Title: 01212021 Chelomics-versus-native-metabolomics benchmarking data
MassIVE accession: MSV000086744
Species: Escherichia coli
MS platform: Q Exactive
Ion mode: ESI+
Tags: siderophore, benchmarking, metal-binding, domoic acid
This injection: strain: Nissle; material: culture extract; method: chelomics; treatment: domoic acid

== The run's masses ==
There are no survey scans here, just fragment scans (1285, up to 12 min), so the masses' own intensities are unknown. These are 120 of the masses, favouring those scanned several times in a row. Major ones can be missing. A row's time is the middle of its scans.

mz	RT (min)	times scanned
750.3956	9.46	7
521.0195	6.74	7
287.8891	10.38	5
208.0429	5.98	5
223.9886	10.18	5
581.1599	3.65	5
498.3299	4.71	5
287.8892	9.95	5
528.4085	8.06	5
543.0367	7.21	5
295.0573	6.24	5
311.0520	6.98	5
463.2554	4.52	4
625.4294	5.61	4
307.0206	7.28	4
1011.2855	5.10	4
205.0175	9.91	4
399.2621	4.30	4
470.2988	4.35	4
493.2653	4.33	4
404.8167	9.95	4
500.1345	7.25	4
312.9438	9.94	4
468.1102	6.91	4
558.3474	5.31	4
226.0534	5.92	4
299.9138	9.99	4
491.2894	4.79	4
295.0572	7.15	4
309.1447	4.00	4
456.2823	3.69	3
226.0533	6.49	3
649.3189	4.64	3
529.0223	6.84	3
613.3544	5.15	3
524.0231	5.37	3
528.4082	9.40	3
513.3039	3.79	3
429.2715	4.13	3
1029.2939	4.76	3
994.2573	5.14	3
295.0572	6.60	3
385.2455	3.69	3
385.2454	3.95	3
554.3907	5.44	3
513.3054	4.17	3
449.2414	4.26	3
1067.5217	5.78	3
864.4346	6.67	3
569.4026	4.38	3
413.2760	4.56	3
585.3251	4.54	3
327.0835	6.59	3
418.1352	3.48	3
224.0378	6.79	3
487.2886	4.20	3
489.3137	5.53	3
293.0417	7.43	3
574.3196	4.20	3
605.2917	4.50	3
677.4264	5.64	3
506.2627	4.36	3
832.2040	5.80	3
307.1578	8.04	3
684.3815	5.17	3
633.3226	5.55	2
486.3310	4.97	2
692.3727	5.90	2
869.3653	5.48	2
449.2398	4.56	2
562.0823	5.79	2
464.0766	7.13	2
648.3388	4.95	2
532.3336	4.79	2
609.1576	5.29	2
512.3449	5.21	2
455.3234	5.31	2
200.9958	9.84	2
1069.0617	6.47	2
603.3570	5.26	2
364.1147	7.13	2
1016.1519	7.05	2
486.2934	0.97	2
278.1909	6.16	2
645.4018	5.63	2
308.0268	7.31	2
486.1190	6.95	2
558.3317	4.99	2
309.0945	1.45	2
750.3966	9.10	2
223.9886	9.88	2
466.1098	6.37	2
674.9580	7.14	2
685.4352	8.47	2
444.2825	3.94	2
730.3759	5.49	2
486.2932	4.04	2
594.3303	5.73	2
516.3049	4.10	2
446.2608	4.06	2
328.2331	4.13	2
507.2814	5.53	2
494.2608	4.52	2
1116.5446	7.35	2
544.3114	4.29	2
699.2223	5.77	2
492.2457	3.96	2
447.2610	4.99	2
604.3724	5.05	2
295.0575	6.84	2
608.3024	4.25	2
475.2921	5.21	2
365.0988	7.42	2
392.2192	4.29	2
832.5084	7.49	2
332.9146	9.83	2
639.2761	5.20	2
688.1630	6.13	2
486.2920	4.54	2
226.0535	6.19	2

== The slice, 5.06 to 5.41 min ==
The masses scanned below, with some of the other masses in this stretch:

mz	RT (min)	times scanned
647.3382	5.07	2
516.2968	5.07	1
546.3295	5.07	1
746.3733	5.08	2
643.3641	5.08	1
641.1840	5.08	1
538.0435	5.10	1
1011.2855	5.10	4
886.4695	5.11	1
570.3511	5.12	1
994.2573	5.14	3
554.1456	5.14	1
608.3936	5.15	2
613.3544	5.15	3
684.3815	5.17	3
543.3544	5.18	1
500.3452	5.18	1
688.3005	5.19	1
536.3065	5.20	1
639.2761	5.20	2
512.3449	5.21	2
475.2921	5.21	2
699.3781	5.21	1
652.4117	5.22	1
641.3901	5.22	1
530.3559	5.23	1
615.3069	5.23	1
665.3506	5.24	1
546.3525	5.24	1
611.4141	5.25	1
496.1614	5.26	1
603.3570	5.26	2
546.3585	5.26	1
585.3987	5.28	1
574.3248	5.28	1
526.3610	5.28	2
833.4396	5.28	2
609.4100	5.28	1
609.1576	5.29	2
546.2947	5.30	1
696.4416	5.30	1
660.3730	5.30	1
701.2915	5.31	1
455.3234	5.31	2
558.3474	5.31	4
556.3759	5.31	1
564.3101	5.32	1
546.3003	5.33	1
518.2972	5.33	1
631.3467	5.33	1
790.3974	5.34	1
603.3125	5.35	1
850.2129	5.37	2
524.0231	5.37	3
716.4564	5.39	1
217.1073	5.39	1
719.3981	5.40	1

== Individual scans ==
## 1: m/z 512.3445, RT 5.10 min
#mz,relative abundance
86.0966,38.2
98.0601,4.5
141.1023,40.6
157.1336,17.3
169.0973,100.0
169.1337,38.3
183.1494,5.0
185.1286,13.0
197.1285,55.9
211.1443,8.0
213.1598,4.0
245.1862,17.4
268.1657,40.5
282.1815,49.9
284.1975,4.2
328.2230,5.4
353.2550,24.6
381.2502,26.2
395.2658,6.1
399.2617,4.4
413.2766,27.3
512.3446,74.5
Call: Ion C25H46N5O6+, likely [M+H]+ of C25H45N5O6; structure open. Class: Polypeptides.
Annotated peaks:
  m/z 86.0966 C5H12N+
  m/z 98.0601 C5H8NO+
  m/z 141.1023 C7H13N2O+
  m/z 157.1336 C8H17N2O+
  m/z 169.0973 C8H13N2O2+
  m/z 169.1337 C9H17N2O+
  m/z 183.1494 C10H19N2O+
  m/z 185.1286 C9H17N2O2+
  m/z 197.1285 C10H17N2O2+
  m/z 211.1443 C11H19N2O2+
  m/z 213.1598 C11H21N2O2+
  m/z 245.1862 C12H25N2O3+
  m/z 268.1657 C13H22N3O3+
  m/z 282.1815 C14H24N3O3+
  m/z 284.1975 C14H26N3O3+
  m/z 328.2230 C16H30N3O4+
  m/z 353.2550 C18H33N4O3+
  m/z 381.2502 C19H33N4O4+
  m/z 395.2658 C20H35N4O4+
  m/z 399.2617 C19H35N4O5+
  m/z 413.2766 C20H37N4O5+ (loss of C5H9NO)
  m/z 512.3446 C25H46N5O6+ (precursor)

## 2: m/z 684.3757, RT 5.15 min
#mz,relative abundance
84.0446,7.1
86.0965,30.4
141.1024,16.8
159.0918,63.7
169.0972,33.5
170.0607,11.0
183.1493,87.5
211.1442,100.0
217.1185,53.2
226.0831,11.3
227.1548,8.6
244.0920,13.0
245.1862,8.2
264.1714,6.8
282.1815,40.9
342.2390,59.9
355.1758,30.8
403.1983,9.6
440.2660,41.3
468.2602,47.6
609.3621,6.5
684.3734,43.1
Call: Small ions: 159.0918 C10H11N2+, 141.1024 C7H13N2O+, 86.0965 C5H12N+, 84.0446 C4H6NO+. Commonly read as 159.0918 (tryptophan immonium), 86.0965 (leucine or isoleucine immonium), though other structures fit.

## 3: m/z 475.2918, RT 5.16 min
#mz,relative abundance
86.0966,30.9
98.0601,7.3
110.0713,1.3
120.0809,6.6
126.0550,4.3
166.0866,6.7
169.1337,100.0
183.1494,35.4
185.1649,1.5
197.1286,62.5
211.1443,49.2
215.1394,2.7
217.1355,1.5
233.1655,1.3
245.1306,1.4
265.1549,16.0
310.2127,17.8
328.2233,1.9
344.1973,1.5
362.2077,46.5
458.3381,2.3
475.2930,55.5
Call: Ion C25H39N4O5+, likely [M+H]+ of C25H38N4O5; structure open. Class: Polypeptides.
Annotated peaks:
  m/z 86.0966 C5H12N+
  m/z 98.0601 C5H8NO+
  m/z 120.0809 C8H10N+
  m/z 126.0550 C6H8NO2+
  m/z 166.0866 C9H12NO2+
  m/z 169.1337 C9H17N2O+
  m/z 183.1494 C10H19N2O+
  m/z 197.1286 C10H17N2O2+
  m/z 211.1443 C11H19N2O2+
  m/z 265.1549 C14H21N2O3+
  m/z 310.2127 C16H28N3O3+
  m/z 362.2077 C19H28N3O4+
  m/z 475.2930 C25H39N4O5+ (precursor)
Possible structures for C25H38N4O5 [M+H]+ (probability):
  CC(C)CC(N)C(=O)N1CCCC1C(=O)NC(C(=O)NC(Cc1ccccc1)C(=O)O)C(C)C (in silico): 9%
  CCC(C)C(N)C(=O)N1CCCC1C(=O)NC(C(=O)NC(Cc1ccccc1)C(=O)O)C(C)C (in silico): 8%
  not listed: 83%

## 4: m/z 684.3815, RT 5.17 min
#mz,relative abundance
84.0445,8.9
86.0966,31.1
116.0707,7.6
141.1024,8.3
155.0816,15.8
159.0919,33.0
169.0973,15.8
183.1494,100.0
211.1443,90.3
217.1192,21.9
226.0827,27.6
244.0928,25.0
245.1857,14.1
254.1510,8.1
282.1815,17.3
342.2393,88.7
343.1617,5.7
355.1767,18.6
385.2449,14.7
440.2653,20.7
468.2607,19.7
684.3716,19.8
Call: Ranked ion formulas (unconfirmed): C32H54N5O11+ 0.08. Small ions: 159.0919 C10H11N2+, 155.0816 C7H11N2O2+, 141.1024 C7H13N2O+, 116.0707 C5H10NO2+, 86.0966 C5H12N+, 84.0445 C4H6NO+. Commonly read as 159.0919 (tryptophan immonium), 86.0966 (leucine or isoleucine immonium), though other structures fit.

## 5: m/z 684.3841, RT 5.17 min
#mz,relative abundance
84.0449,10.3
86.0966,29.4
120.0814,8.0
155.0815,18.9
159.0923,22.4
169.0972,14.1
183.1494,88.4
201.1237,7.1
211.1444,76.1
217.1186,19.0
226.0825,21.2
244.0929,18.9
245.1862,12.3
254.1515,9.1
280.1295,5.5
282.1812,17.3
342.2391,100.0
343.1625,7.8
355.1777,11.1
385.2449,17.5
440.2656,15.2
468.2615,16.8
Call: Small ions: 159.0923 C10H11N2+, 120.0814 C8H10N+, 86.0966 C5H12N+, 84.0449 C4H6NO+. Commonly read as 159.0923 (tryptophan immonium), 86.0966 (leucine or isoleucine immonium), though other structures fit.

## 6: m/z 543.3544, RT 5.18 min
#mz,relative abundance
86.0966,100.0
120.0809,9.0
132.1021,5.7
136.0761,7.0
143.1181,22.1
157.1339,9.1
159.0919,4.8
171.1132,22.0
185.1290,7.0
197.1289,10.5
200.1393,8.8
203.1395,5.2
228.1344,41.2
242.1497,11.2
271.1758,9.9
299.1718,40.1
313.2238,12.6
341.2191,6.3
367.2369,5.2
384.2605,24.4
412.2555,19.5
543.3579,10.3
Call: Ranked ion formulas (unconfirmed): C30H47N4O5+ 0.42. Small ions: 171.1132 C8H15N2O2+, 157.1339 C8H17N2O+, 143.1181 C7H15N2O+, 136.0761 C8H10NO+, 132.1021 C6H14NO2+, 120.0809 C8H10N+, 86.0966 C5H12N+. Commonly read as 86.0966 (leucine or isoleucine immonium), though other structures fit.

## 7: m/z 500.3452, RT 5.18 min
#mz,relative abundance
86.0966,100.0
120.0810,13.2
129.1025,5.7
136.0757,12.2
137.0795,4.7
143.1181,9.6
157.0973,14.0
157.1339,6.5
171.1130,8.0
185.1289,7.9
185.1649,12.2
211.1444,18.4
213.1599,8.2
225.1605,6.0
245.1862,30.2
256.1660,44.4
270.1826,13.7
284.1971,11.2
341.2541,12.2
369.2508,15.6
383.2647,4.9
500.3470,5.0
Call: Ion C24H46N5O6+, likely [M+H]+ of C24H45N5O6; structure open.
Annotated peaks:
  m/z 86.0966 C5H12N+
  m/z 120.0810 C8H10N+
  m/z 129.1025 C6H13N2O+
  m/z 136.0757 C8H10NO+
  m/z 143.1181 C7H15N2O+
  m/z 157.0973 C7H13N2O2+
  m/z 157.1339 C8H17N2O+
  m/z 171.1130 C8H15N2O2+
  m/z 185.1289 C9H17N2O2+
  m/z 185.1649 C10H21N2O+
  m/z 211.1444 C11H19N2O2+
  m/z 213.1599 C11H21N2O2+
  m/z 225.1605 C12H21N2O2+
  m/z 245.1862 C12H25N2O3+
  m/z 256.1660 C12H22N3O3+
  m/z 284.1971 C14H26N3O3+
  m/z 341.2541 C17H33N4O3+
  m/z 369.2508 C18H33N4O4+
  m/z 383.2647 C19H35N4O4+
  m/z 500.3470 C24H46N5O6+ (precursor)

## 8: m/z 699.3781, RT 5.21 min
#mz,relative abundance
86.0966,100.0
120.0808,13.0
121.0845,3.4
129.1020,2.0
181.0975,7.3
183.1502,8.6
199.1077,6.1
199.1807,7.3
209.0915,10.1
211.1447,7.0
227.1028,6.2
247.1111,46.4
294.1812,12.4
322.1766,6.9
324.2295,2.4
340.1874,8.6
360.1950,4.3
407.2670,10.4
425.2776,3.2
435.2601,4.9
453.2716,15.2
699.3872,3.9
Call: Small ions: 120.0808 C8H10N+, 86.0966 C5H12N+. Commonly read as 86.0966 (leucine or isoleucine immonium), though other structures fit.

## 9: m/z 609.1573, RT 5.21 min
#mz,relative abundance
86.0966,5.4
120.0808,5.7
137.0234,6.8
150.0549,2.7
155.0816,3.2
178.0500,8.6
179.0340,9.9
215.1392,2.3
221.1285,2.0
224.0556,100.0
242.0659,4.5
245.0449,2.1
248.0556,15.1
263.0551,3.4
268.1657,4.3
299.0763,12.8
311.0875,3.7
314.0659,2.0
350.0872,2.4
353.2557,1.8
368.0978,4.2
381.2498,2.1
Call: Ion C26H29N2O15+, likely [M+H]+ of C26H28N2O15; structure open. Class: Peptidomimetics.
Annotated peaks:
  m/z 86.0966 C5H12N+
  m/z 120.0808 C8H10N+
  m/z 137.0234 C7H5O3+
  m/z 178.0500 C9H8NO3+
  m/z 179.0340 C9H7O4+
  m/z 224.0556 C10H10NO5+
  m/z 242.0659 C10H12NO6+
  m/z 248.0556 C12H10NO5+
  m/z 299.0763 C13H15O8+
  m/z 368.0978 C16H18NO9+
Possible structures (probability):
  O=C(NC1COC(=O)C(NC(=O)c2cc(C3OC(CO)C(O)C(O)C3O)cc(O)c2O)COC1=O)c1cccc(O)c1O as [M+H]+ (in silico): 9%
  O=C(NC(COC(=O)C(CO)NC(=O)c1cc(C2OC(CO)C(O)C(O)C2O)cc(O)c1O)C(=O)O)c1cccc(O)c1O as [M+H-H2O]+: 8%
  O=C(NC(COC(=O)C(CO)NC(=O)c1cccc(O)c1O)C(=O)O)c1cc(C2OC(CO)C(O)C(O)C2O)cc(O)c1O as [M+H-H2O]+: 4%
  not listed: 79%

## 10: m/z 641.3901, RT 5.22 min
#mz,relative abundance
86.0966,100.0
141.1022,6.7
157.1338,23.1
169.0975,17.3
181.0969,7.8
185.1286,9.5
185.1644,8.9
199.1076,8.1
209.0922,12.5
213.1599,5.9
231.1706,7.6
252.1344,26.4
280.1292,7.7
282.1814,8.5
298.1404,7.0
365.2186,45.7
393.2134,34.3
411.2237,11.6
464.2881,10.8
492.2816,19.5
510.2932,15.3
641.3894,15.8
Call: Small ions: 169.0975 C8H13N2O2+, 157.1338 C8H17N2O+, 86.0966 C5H12N+. Commonly read as 86.0966 (leucine or isoleucine immonium), though other structures fit.

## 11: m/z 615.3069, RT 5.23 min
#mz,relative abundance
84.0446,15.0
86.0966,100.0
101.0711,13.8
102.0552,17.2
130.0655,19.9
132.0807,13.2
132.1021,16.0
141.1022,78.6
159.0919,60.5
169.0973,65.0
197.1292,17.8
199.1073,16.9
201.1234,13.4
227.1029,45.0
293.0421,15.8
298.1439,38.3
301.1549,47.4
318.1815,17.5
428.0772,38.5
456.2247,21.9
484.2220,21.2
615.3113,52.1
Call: Small ions: 159.0919 C10H11N2+, 132.1021 C6H14NO2+, 132.0807 C9H10N+, 130.0655 C9H8N+, 102.0552 C4H8NO2+, 101.0711 C4H9N2O+, 86.0966 C5H12N+, 84.0446 C4H6NO+. Commonly read as 159.0919 (tryptophan immonium), 130.0655 (indole methylene), 86.0966 (leucine or isoleucine immonium), though other structures fit.

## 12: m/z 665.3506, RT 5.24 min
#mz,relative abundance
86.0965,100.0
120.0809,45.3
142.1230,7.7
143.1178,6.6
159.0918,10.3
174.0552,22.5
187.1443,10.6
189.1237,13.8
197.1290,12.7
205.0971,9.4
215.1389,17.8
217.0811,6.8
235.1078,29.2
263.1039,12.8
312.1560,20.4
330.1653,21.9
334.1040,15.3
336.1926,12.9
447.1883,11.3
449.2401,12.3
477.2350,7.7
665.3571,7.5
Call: Ranked ion formulas (unconfirmed): C30H53N2O14+ 0.48. Small ions: 159.0918 C10H11N2+, 142.1230 C8H16NO+, 120.0809 C8H10N+, 86.0965 C5H12N+. Commonly read as 120.0809 (phenylalanine immonium), 86.0965 (leucine or isoleucine immonium), though other structures fit.

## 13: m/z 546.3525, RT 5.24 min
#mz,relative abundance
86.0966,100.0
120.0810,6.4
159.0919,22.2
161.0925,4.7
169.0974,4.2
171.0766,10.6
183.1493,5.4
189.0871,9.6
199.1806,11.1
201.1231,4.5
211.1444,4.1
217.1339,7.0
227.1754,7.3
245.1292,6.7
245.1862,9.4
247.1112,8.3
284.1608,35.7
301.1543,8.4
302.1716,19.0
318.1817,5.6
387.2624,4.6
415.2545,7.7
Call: Small ions: 171.0766 C7H11N2O3+, 159.0919 C10H11N2+, 120.0810 C8H10N+, 86.0966 C5H12N+. Commonly read as 159.0919 (tryptophan immonium), 86.0966 (leucine or isoleucine immonium), though other structures fit.

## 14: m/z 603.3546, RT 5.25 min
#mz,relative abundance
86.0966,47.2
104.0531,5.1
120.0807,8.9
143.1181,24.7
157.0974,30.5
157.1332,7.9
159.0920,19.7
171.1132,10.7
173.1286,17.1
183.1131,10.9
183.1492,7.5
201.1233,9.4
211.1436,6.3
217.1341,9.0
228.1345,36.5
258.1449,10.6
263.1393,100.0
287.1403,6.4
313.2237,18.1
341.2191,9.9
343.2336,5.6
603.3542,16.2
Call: Small ions: 171.1132 C8H15N2O2+, 159.0920 C10H11N2+, 157.0974 C7H13N2O2+, 143.1181 C7H15N2O+, 120.0807 C8H10N+, 86.0966 C5H12N+. Commonly read as 159.0920 (tryptophan immonium), 86.0966 (leucine or isoleucine immonium), though other structures fit.

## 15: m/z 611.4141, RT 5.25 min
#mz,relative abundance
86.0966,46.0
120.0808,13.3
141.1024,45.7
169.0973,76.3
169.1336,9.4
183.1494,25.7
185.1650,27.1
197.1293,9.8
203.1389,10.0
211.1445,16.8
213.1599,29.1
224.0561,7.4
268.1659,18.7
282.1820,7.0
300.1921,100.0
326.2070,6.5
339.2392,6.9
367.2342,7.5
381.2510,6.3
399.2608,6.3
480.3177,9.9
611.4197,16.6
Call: Ranked ion formulas (unconfirmed): C30H55N6O7+ 0.11. Small ions: 141.1024 C7H13N2O+, 120.0808 C8H10N+, 86.0966 C5H12N+. Commonly read as 86.0966 (leucine or isoleucine immonium), though other structures fit.

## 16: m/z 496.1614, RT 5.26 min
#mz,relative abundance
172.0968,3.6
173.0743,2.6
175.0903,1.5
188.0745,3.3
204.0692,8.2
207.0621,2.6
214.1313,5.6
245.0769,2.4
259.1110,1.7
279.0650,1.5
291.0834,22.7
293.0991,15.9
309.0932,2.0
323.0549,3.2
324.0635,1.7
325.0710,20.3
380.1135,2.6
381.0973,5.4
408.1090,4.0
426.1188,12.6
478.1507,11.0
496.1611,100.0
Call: Precursor loses H2O to 478.1507.

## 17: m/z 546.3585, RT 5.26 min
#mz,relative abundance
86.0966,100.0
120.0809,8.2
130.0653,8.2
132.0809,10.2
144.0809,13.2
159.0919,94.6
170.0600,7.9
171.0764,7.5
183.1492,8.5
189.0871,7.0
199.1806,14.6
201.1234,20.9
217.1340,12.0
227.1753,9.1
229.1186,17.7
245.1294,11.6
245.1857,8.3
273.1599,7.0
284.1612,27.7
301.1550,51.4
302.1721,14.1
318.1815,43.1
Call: Small ions: 171.0764 C7H11N2O3+, 159.0919 C10H11N2+, 144.0809 C10H10N+, 132.0809 C9H10N+, 130.0653 C9H8N+, 120.0809 C8H10N+, 86.0966 C5H12N+. Commonly read as 159.0919 (tryptophan immonium), 86.0966 (leucine or isoleucine immonium), though other structures fit.

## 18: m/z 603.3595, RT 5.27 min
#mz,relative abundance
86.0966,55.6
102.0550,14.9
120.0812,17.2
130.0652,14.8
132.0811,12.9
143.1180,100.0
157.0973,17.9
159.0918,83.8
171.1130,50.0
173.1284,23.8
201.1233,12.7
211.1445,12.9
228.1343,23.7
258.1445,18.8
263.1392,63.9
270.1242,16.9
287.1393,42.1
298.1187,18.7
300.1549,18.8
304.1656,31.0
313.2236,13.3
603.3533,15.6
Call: Small ions: 159.0918 C10H11N2+, 157.0973 C7H13N2O2+, 143.1180 C7H15N2O+, 132.0811 C9H10N+, 130.0652 C9H8N+, 120.0812 C8H10N+, 102.0550 C4H8NO2+, 86.0966 C5H12N+. Commonly read as 159.0918 (tryptophan immonium), 120.0812 (phenylalanine immonium), 86.0966 (leucine or isoleucine immonium), though other structures fit.

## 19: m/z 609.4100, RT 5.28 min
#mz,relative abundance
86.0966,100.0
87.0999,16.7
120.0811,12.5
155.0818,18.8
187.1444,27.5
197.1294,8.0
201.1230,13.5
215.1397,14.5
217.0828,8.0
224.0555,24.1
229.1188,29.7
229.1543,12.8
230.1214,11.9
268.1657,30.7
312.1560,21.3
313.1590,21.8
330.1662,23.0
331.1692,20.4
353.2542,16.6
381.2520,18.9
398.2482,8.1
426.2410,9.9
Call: Small ions: 155.0818 C7H11N2O2+, 120.0811 C8H10N+, 86.0966 C5H12N+. Commonly read as 86.0966 (leucine or isoleucine immonium), though other structures fit.

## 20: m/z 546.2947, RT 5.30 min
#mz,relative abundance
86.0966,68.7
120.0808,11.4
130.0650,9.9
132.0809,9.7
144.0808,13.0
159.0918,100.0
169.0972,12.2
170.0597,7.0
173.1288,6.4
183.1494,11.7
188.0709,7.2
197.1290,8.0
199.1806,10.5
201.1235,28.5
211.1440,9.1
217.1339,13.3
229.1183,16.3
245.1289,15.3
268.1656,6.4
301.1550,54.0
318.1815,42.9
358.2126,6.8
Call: Small ions: 173.1288 C8H17N2O2+, 159.0918 C10H11N2+, 144.0808 C10H10N+, 132.0809 C9H10N+, 130.0650 C9H8N+, 120.0808 C8H10N+, 86.0966 C5H12N+. Commonly read as 159.0918 (tryptophan immonium), 86.0966 (leucine or isoleucine immonium), though other structures fit.

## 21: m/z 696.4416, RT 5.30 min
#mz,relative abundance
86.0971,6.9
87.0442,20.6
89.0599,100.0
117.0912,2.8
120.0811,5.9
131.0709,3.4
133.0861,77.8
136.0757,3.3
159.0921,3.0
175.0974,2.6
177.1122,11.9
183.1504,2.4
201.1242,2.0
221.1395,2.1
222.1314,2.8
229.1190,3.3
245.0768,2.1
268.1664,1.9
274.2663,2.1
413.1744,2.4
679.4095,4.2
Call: [M+NH4]+ of C30H62O16, probably HO-PEG15-OH, OCCOCCOCCOCCOCCOCCOCCOCCOCCOCCOCCOCCOCCOCCOCCO. Class: Organooxygen compounds.
Annotated peaks:
  m/z 87.0442 C4H7O2+
  m/z 89.0599 C4H9O2+ from *CCOCCO
  m/z 133.0861 C6H13O3+ from *CCOCCOCCO
  m/z 177.1122 C8H17O4+ from *CCOCCOCCOCCO
  m/z 679.4095 C30H63O16+ (loss of NH3)
Possible structures for C30H62O16 [M+NH4]+ (probability):
  HO-PEG15-OH, OCCOCCOCCOCCOCCOCCOCCOCCOCCOCCOCCOCCOCCOCCOCCO: 88%
  not listed: 12%

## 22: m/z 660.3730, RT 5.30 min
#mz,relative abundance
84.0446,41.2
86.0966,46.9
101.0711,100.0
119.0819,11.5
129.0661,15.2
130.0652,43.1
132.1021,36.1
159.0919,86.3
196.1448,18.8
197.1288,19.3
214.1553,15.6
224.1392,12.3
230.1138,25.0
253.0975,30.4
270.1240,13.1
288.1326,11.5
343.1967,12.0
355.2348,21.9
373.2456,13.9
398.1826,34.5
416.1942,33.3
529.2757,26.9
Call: Ion C32H50N7O8+, likely [M+H]+ of C32H49N7O8; structure open.
Annotated peaks:
  m/z 84.0446 C4H6NO+
  m/z 86.0966 C5H12N+
  m/z 101.0711 C4H9N2O+
  m/z 119.0819 C4H11N2O2+
  m/z 129.0661 C5H9N2O2+
  m/z 130.0652 C9H8N+
  m/z 132.1021 C6H14NO2+
  m/z 159.0919 C10H11N2+
  m/z 196.1448 C10H18N3O+
  m/z 197.1288 C10H17N2O2+
  m/z 214.1553 C10H20N3O2+
  m/z 224.1392 C11H18N3O2+
  m/z 230.1138 C9H16N3O4+
  m/z 253.0975 C15H13N2O2+
  m/z 270.1240 C15H16N3O2+
  m/z 373.2456 C17H33N4O5+
  m/z 416.1942 C20H26N5O5+
  m/z 529.2757 C26H37N6O6+

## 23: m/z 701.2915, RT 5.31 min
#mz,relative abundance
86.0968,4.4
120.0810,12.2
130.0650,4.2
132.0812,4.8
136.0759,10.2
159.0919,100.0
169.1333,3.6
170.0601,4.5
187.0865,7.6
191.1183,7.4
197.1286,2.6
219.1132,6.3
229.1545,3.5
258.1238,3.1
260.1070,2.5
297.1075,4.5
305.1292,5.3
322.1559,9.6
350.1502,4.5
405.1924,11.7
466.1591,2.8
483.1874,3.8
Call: Tentative composition C36H41N6O9+. A better scan would help confirm this.
Annotated peaks:
  m/z 86.0968 C5H12N+
  m/z 120.0810 C8H10N+
  m/z 130.0650 C9H8N+
  m/z 132.0812 C9H10N+
  m/z 136.0759 C8H10NO+
  m/z 159.0919 C10H11N2+
  m/z 170.0601 C11H8NO+
  m/z 187.0865 C11H11N2O+
  m/z 191.1183 C11H15N2O+
  m/z 219.1132 C12H15N2O2+
  m/z 297.1075 C13H17N2O6+
  m/z 322.1559 C19H20N3O2+
  m/z 350.1502 C20H20N3O3+
Possible structures for C36H40N6O9 [M+H]+ (probability):
  CC(NC(=O)C(Cc1ccccc1)NC(=O)C(N)CC(=O)O)C(=O)NC(Cc1c[nH]c2ccccc12)C(=O)NC(Cc1ccc(O)cc1)C(=O)O (in silico): 10%
  not listed: 90%

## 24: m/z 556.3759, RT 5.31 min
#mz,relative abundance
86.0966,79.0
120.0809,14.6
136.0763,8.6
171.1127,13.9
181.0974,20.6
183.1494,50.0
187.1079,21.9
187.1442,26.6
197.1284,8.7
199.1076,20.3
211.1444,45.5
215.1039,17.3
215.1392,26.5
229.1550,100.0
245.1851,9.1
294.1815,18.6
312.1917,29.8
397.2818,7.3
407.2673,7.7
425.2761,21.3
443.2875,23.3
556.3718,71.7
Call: Ranked ion formulas (unconfirmed): C32H50N3O5+ 0.16. Small ions: 136.0763 C8H10NO+, 120.0809 C8H10N+, 86.0966 C5H12N+. Commonly read as 86.0966 (leucine or isoleucine immonium), though other structures fit.

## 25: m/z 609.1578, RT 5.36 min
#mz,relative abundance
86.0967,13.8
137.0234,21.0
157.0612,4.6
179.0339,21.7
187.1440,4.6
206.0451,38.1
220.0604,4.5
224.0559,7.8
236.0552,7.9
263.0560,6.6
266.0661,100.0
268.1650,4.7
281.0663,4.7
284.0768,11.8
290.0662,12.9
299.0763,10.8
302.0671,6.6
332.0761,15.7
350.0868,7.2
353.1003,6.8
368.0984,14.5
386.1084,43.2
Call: Ion C26H29N2O15+, likely [M+H]+ of C26H28N2O15; structure open. A better scan would help confirm this.
Annotated peaks:
  m/z 86.0967 C5H12N+
  m/z 137.0234 C7H5O3+
  m/z 157.0612 C6H9N2O3+
  m/z 179.0339 C9H7O4+
  m/z 187.1440 C9H19N2O2+
  m/z 206.0451 C10H8NO4+
  m/z 220.0604 C11H10NO4+
  m/z 224.0559 C10H10NO5+
  m/z 236.0552 C11H10NO5+
  m/z 263.0560 C13H11O6+
  m/z 266.0661 C12H12NO6+
  m/z 281.0663 C13H13O7+
  m/z 284.0768 C12H14NO7+
  m/z 290.0662 C14H12NO6+
  m/z 299.0763 C13H15O8+
  m/z 302.0671 C15H12NO6+
  m/z 332.0761 C16H14NO7+
  m/z 350.0868 C16H16NO8+
  m/z 368.0984 C16H18NO9+
  m/z 386.1084 C16H20NO10+
Possible structures (probability):
  O=C(NC1COC(=O)C(NC(=O)c2cc(C3OC(CO)C(O)C(O)C3O)cc(O)c2O)COC1=O)c1cccc(O)c1O as [M+H]+ (in silico): 7%
  O=C(NC(COC(=O)C(CO)NC(=O)c1cc(C2OC(CO)C(O)C(O)C2O)cc(O)c1O)C(=O)O)c1cccc(O)c1O as [M+H-H2O]+: 7%
  O=C(NC(COC(=O)C(CO)NC(=O)c1cccc(O)c1O)C(=O)O)c1cc(C2OC(CO)C(O)C(O)C2O)cc(O)c1O as [M+H-H2O]+: 3%
  not listed: 83%

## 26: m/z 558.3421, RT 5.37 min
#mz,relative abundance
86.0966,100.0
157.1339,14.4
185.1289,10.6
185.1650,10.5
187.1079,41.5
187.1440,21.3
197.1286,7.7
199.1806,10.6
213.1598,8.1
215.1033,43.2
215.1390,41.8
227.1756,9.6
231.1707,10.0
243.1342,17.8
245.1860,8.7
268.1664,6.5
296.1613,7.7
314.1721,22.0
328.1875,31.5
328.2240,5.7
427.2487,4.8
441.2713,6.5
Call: Small ions: 157.1339 C8H17N2O+, 86.0966 C5H12N+. Commonly read as 86.0966 (leucine or isoleucine immonium), though other structures fit.

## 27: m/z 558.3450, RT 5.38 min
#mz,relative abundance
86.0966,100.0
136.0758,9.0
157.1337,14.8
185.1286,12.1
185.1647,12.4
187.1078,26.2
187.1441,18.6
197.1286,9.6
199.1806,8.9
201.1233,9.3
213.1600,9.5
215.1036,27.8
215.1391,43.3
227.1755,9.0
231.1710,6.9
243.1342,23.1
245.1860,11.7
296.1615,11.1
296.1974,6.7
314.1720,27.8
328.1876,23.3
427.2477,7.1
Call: Small ions: 157.1337 C8H17N2O+, 86.0966 C5H12N+. Commonly read as 86.0966 (leucine or isoleucine immonium), though other structures fit.

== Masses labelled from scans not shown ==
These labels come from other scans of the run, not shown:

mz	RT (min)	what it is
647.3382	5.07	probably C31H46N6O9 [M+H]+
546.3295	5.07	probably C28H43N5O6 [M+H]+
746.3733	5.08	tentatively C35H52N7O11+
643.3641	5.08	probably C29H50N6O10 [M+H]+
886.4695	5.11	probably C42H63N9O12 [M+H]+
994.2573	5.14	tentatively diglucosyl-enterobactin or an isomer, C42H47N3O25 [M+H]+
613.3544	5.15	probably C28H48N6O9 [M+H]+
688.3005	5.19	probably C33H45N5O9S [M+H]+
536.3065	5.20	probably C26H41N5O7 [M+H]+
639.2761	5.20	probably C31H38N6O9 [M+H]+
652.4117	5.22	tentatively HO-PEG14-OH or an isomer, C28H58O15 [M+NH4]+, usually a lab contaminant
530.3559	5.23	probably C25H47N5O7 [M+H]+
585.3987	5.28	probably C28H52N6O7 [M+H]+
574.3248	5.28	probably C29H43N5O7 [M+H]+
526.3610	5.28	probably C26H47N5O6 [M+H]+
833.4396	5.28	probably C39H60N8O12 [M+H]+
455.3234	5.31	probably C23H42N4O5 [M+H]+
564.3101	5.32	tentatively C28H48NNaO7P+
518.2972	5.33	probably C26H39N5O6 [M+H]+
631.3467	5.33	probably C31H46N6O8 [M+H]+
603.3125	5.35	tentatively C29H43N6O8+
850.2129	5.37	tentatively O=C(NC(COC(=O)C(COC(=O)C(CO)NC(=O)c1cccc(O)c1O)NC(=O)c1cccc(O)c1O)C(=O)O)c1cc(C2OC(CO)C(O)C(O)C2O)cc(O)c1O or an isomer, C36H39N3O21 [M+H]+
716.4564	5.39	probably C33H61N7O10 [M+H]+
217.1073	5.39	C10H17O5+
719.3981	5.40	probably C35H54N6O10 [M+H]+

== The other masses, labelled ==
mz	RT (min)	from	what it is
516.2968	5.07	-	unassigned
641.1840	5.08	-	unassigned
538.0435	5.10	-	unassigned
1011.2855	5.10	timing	probably [M+NH4]+ of the molecule that gives 994.2573 (tentatively diglucosyl-enterobactin or an isomer)
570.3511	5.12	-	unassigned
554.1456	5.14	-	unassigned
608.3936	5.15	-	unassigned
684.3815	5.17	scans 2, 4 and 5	unassigned
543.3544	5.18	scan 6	unassigned
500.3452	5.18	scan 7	probably C24H45N5O6 [M+H]+
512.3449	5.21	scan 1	probably C25H45N5O6 [M+H]+
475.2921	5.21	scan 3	probably C25H38N4O5 [M+H]+
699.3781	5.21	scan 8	unassigned
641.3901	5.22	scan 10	unassigned
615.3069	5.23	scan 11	unassigned
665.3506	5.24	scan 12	unassigned
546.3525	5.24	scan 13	unassigned
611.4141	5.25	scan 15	unassigned
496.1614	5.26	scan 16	unassigned
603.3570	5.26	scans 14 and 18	unassigned
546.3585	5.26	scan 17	unassigned
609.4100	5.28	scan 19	unassigned
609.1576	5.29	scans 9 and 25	probably C26H28N2O15 [M+H]+
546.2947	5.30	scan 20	unassigned
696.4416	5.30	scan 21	likely HO-PEG15-OH, C30H62O16 [M+NH4]+, usually a lab contaminant
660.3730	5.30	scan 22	probably C32H49N7O8 [M+H]+
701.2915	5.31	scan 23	tentatively C36H41N6O9+
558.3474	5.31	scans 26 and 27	unassigned
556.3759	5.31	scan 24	unassigned
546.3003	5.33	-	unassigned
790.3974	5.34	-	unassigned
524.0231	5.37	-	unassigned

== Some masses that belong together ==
- At 5.14 min, 2 masses probably come from one molecule, tentatively diglucosyl-enterobactin or an isomer (C42H47N3O25): 994.2573 [M+H]+ and 1011.2855 [M+NH4]+.